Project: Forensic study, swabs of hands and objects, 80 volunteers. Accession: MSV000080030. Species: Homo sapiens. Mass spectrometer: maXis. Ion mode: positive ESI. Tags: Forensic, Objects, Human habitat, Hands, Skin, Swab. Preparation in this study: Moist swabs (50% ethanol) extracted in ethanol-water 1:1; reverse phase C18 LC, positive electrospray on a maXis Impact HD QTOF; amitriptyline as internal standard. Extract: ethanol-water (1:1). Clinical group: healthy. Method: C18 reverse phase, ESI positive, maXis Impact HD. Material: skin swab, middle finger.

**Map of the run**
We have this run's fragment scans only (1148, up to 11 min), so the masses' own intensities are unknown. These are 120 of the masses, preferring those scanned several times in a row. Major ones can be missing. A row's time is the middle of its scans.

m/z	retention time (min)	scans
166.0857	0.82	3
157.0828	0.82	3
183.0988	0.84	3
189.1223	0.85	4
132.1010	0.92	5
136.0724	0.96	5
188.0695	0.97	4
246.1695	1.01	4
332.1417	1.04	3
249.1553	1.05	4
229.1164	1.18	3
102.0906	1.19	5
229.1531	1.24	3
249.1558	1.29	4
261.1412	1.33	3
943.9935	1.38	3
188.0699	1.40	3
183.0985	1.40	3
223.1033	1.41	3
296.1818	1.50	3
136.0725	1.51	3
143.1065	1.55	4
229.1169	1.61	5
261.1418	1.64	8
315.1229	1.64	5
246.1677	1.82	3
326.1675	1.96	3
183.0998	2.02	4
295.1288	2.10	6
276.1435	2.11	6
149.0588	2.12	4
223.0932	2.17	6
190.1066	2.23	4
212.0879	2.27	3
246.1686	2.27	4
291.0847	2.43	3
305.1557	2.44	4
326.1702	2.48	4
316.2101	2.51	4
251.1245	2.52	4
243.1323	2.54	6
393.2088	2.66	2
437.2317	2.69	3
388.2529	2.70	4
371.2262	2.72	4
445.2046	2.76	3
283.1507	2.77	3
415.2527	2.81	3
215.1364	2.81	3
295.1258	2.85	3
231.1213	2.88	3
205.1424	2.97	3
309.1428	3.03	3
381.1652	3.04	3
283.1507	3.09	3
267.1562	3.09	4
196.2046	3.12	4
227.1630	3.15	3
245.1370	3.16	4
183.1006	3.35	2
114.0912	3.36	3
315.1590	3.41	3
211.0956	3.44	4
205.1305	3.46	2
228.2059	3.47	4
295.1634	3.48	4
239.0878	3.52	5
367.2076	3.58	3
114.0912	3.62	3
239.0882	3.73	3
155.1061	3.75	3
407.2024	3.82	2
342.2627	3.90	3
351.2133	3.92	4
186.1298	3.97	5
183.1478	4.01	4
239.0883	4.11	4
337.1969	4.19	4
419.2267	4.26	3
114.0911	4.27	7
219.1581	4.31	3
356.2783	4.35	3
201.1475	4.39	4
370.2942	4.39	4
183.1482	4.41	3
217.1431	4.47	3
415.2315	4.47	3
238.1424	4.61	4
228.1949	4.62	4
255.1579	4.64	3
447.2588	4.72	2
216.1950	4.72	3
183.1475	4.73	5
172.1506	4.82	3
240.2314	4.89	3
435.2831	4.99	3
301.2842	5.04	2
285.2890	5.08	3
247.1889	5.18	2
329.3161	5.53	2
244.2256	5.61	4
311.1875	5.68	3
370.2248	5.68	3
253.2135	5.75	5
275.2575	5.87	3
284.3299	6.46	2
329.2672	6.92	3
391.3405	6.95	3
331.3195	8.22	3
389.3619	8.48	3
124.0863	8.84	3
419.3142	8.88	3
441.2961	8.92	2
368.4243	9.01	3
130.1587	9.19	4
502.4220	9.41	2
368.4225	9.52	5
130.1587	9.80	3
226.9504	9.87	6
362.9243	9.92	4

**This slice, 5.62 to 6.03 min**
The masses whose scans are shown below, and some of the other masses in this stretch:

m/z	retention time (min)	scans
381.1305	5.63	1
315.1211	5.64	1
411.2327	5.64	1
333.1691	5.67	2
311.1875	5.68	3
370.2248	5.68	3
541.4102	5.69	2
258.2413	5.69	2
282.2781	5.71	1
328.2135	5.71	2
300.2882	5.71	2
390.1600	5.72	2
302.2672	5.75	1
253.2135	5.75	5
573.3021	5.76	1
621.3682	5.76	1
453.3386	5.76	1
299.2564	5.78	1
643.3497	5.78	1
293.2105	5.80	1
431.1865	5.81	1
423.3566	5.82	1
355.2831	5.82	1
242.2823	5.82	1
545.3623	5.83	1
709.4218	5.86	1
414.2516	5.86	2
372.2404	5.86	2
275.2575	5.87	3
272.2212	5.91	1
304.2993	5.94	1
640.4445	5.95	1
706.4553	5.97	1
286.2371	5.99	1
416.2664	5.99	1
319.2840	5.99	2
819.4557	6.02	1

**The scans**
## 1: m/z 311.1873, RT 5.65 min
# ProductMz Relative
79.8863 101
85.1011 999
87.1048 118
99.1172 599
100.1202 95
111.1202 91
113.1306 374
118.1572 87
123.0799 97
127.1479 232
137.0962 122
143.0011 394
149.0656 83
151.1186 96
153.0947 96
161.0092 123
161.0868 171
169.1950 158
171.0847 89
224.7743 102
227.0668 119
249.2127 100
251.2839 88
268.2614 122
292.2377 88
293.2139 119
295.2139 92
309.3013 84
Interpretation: Tentative composition C14H31O5S+. Estimated probability 0.54.
Chance of each structure for C14H30O5S [M+H]+: C12-ae1s (tentative), CCCCCCCCCCCCOCCOS(=O)(=O)O 0.31 | 2-(2,6,8-trimethylnonan-4-yloxy)ethyl hydrogen sulfate, CC(C)CC(C)CC(CC(C)C)OCCOS(=O)(=O)O 0.04 | 2-dodecan-2-yloxyethyl hydrogen sulfate, CCCCCCCCCCC(C)OCCOS(=O)(=O)O 0.04 | (7-ethyl-1-hydroxy-2-methylundecan-4-yl) hydrogen sulfate, CCCCC(CC)CCC(CC(C)CO)OS(=O)(=O)O 0.03 | not listed 0.58
Fragment ions: 85.1011 C6H13+ | 99.1172 C7H15+ | 123.0799 C8H11O+ | 127.1479 C9H19+ (C5H12O5S lost) | 137.0962 C9H13O+ | 143.0011 C2H7O5S+ (C12H24 lost) | 169.1950 C12H25+ (C2H6O5S lost)

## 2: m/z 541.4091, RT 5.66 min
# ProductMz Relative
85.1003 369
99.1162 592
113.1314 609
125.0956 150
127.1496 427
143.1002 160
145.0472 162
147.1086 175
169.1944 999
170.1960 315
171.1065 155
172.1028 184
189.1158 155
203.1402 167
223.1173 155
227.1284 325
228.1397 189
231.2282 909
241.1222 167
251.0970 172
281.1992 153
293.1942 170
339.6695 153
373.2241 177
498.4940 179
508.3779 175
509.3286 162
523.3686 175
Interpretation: By mass alone: 169.1944 C12H25+, 113.1314 C8H17+, 99.1162 C7H15+, 85.1003 C6H13+.

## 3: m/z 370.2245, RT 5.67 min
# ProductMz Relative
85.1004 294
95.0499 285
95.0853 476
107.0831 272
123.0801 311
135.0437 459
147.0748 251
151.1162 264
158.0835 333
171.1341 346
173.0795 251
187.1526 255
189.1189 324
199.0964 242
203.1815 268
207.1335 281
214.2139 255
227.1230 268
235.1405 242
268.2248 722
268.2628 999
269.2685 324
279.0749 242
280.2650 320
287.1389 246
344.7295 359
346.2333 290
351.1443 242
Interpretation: By mass alone: 147.0748 C5H11N2O3+, 95.0853 C7H11+, 95.0499 C6H7O+, 85.1004 C6H13+.

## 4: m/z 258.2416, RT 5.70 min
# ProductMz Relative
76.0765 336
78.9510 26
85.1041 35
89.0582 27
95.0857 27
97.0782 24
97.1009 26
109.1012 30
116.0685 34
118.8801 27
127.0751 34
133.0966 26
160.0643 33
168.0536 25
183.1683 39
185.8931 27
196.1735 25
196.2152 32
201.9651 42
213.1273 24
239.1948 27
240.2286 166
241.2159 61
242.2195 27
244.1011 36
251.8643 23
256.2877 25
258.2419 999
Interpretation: Ion C15H32NO2+, likely [M+H]+ of C15H31NO2; structure open. Estimated probability 0.94.
Chance of each structure for C15H31NO2 [M+H]+: NAE 13:0, CCCCCCCCCCCCC(=O)NCCO 0.07 | N-(3-hydroxypropyl)dodecanamide, CCCCCCCCCCCC(=O)NCCCO 0.05 | Lauric isopropanolamide, CCCCCCCCCCCC(=O)NCC(C)O 0.04 | not listed 0.84
Fragment ions: 76.0765 C3H10NO+ (C12H22O lost) | 95.0857 C7H11+ | 97.1009 C7H13+ (C8H19NO2 lost) | 109.1012 C8H13+ | 127.0751 C7H11O2+ | 241.2159 C15H29O2+ (NH3 lost) | 258.2419 precursor

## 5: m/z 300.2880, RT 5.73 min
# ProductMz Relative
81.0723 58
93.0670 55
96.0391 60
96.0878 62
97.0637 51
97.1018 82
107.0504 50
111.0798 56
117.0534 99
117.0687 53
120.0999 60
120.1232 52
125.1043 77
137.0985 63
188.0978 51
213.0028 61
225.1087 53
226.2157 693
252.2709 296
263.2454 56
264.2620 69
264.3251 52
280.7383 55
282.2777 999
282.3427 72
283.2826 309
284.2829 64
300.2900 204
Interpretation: Ion formula C18H38NO2+; adduct and structure open. Estimated probability 1.00.
Fragment ions: 97.0637 C6H9O+ | 97.1018 C7H13+ | 111.0798 C7H11O+ | 226.2157 C14H28NO+ (C4H10O lost) | 282.2777 C18H36NO+ (H2O lost) | 300.2900 precursor

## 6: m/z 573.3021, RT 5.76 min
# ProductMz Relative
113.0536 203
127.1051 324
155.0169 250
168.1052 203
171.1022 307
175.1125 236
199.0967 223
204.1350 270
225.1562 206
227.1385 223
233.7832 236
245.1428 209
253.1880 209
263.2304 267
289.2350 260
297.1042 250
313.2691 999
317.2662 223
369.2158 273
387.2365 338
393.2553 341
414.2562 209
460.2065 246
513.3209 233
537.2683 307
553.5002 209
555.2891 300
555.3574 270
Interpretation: Mass differences fit H2O to 555.2891.

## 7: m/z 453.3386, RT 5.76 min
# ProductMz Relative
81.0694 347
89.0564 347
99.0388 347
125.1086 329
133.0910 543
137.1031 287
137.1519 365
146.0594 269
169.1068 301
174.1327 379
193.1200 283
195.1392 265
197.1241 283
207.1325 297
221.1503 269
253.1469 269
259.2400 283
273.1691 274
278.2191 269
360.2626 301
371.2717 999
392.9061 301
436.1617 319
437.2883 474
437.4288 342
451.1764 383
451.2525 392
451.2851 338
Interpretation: By mass alone: 81.0694 C6H9+.

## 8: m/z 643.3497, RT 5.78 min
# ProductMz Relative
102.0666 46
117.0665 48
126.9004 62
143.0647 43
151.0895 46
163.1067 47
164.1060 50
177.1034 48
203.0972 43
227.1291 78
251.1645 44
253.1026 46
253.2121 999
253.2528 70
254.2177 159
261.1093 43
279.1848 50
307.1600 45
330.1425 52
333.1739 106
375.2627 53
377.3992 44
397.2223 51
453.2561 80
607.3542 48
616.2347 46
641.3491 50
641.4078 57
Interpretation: Tentative composition C28H60NaO10S2+. A better scan would help confirm this. Estimated probability 0.74.
Fragment ions: 251.1645 C15H23O3+ | 253.2121 C14H30NaO2+ | 253.2528 C17H33O+ | 333.1739 C16H29O5S+ | 397.2223 C18H37O7S+

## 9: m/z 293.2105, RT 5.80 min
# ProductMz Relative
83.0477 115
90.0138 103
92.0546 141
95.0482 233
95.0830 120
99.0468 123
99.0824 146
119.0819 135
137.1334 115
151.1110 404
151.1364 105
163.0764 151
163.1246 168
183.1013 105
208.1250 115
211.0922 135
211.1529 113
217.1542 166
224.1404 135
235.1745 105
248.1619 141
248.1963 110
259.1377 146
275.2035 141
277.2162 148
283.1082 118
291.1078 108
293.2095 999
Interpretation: Tentative composition C18H29O3+.

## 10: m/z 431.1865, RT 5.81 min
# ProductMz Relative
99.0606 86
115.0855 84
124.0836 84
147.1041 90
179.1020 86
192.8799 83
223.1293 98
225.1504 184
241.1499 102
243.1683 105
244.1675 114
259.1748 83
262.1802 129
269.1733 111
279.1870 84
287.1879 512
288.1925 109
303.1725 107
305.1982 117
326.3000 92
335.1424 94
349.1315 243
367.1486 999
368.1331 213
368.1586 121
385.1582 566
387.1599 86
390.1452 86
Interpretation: By mass alone: 115.0855 C5H11N2O+.

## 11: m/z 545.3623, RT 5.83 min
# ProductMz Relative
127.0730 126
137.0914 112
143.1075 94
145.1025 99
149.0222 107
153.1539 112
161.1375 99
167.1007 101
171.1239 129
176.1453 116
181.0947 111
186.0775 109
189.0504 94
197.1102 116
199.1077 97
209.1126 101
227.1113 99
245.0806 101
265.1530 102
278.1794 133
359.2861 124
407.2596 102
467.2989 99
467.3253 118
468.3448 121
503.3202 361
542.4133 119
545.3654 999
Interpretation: Tentative composition C27H54NaO9+. This ion alone may not settle the call.

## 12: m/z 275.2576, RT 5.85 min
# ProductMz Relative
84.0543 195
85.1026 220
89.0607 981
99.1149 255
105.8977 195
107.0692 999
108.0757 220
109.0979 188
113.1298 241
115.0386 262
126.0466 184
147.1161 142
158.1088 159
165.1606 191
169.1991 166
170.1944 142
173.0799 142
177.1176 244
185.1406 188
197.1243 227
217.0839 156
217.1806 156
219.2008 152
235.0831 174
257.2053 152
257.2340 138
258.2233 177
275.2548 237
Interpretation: Ion C16H35O3+, likely [M+H]+ of C16H34O3; structure open. Some main peaks are unassigned, so the spectrum may be mixed.

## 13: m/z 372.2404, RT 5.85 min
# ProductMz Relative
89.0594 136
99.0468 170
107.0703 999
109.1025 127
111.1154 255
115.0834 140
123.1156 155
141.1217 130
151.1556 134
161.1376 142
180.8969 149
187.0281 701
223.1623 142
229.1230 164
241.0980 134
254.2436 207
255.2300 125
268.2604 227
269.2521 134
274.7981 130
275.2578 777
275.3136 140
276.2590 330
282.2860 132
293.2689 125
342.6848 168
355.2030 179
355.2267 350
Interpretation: Tentative composition C16H38NO6S+. A better scan would help confirm this.

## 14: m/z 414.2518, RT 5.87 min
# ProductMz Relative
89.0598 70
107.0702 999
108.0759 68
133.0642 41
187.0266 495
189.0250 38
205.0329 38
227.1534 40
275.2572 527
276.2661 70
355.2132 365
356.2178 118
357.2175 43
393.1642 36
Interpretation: Ion C18H40NO7S+, likely [M+NH4]+ of C18H36O7S; structure open. Estimated probability 0.87.
Chance of each structure for C18H36O7S [M+NH4]+: CCCCCCCCCCCCOCCOCCOS(=O)(=O)OC(C)=O (in silico) 0.16 | not listed 0.84
Fragment ions: 89.0598 C4H9O2+ | 107.0702 C4H11O3+ | 133.0642 C9H9O+ | 187.0266 C4H11O6S+ | 275.2572 C16H35O3+ (C2H5NO4S lost) | 355.2132 C16H35O6S+ (C2H5NO lost)

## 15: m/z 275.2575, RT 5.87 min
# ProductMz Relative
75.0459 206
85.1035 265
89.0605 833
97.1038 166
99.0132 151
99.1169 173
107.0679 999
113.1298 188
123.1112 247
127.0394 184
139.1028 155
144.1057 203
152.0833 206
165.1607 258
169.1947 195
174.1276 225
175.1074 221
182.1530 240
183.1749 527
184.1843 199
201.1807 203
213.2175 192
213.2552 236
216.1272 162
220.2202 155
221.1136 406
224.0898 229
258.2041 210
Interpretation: Tentative composition C16H35O3+. A better scan would help confirm this. Some main peaks are unassigned, so the spectrum may be mixed.

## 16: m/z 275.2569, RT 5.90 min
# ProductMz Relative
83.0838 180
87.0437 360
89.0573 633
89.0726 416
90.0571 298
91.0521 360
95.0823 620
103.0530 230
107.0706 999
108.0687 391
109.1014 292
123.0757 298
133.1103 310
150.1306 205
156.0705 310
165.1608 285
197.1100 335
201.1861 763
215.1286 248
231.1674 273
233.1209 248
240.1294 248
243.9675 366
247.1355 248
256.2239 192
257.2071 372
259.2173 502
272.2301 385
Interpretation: By mass alone: 107.0706 C4H11O3+.

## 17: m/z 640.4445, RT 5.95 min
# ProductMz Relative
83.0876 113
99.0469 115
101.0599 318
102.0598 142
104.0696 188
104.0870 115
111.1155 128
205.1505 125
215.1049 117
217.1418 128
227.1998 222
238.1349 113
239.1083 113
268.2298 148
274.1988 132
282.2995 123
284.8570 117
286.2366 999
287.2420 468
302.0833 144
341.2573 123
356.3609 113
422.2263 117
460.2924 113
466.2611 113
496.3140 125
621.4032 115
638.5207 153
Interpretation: By mass alone: 111.1155 C8H15+, 104.0696 C4H10NO2+, 101.0599 C5H9O2+.

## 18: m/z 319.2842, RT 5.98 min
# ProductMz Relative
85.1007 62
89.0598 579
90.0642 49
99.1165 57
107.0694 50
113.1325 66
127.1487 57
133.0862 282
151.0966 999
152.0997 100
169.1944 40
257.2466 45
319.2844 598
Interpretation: Ion formula C18H39O4+; adduct and structure open. Estimated probability 0.99.
Fragment ions: 85.1007 C6H13+ | 99.1165 C7H15+ | 107.0694 C4H11O3+ | 113.1325 C8H17+ | 127.1487 C9H19+ (C9H20O4 lost) | 151.0966 C6H15O4+ (C12H24 lost) | 169.1944 C12H25+ (C6H14O4 lost) | 257.2466 C16H33O2+ (C2H6O2 lost) | 319.2844 precursor

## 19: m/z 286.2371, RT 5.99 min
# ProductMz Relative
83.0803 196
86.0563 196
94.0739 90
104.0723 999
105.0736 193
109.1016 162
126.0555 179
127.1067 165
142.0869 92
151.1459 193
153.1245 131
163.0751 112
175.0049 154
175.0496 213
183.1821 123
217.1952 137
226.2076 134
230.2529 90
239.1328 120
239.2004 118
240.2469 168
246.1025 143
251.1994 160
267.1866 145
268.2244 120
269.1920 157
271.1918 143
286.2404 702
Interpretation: Mass differences fit H2O + NH3 to 251.1994. By mass alone: 142.0869 C7H12NO2+, 109.1016 C8H13+.

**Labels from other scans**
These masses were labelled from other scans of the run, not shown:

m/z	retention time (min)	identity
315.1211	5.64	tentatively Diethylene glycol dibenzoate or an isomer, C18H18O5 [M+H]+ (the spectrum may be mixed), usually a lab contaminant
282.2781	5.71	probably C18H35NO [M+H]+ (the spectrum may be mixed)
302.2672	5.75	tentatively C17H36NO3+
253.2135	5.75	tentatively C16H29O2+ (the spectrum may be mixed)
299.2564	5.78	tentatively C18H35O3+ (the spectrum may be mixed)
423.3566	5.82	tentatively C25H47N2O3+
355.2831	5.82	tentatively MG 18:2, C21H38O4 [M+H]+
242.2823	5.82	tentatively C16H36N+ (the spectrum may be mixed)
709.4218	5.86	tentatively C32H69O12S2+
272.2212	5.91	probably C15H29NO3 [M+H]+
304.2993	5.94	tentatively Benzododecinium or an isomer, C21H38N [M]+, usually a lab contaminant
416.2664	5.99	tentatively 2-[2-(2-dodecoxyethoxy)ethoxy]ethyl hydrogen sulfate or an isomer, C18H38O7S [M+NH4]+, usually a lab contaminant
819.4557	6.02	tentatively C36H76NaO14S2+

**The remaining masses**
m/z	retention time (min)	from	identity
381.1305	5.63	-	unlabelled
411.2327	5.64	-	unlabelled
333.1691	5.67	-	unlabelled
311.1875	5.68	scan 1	tentatively C14H31O5S+
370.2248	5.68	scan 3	unlabelled
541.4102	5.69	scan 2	unlabelled
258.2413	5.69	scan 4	probably C15H31NO2 [M+H]+
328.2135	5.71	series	probably a PEG-type polymer or detergent, in a series with steps of C2H4O
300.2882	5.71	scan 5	C18H38NO2+
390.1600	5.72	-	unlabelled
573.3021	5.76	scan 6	unlabelled
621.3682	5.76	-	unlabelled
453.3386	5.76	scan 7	unlabelled
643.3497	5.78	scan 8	tentatively C28H60NaO10S2+
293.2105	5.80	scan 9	tentatively C18H29O3+
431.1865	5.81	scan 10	unlabelled
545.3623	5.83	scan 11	tentatively C27H54NaO9+
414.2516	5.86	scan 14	probably C18H36O7S [M+NH4]+
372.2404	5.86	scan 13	tentatively C16H38NO6S+, in a PEG-type series, so probably a contaminant
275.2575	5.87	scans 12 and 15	probably C16H34O3 [M+H]+ (the spectrum may be mixed), in a PEG-type series, so probably a contaminant
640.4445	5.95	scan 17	unlabelled
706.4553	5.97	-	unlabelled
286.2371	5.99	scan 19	unlabelled
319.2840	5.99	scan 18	C18H39O4+, in a PEG-type series, so probably a contaminant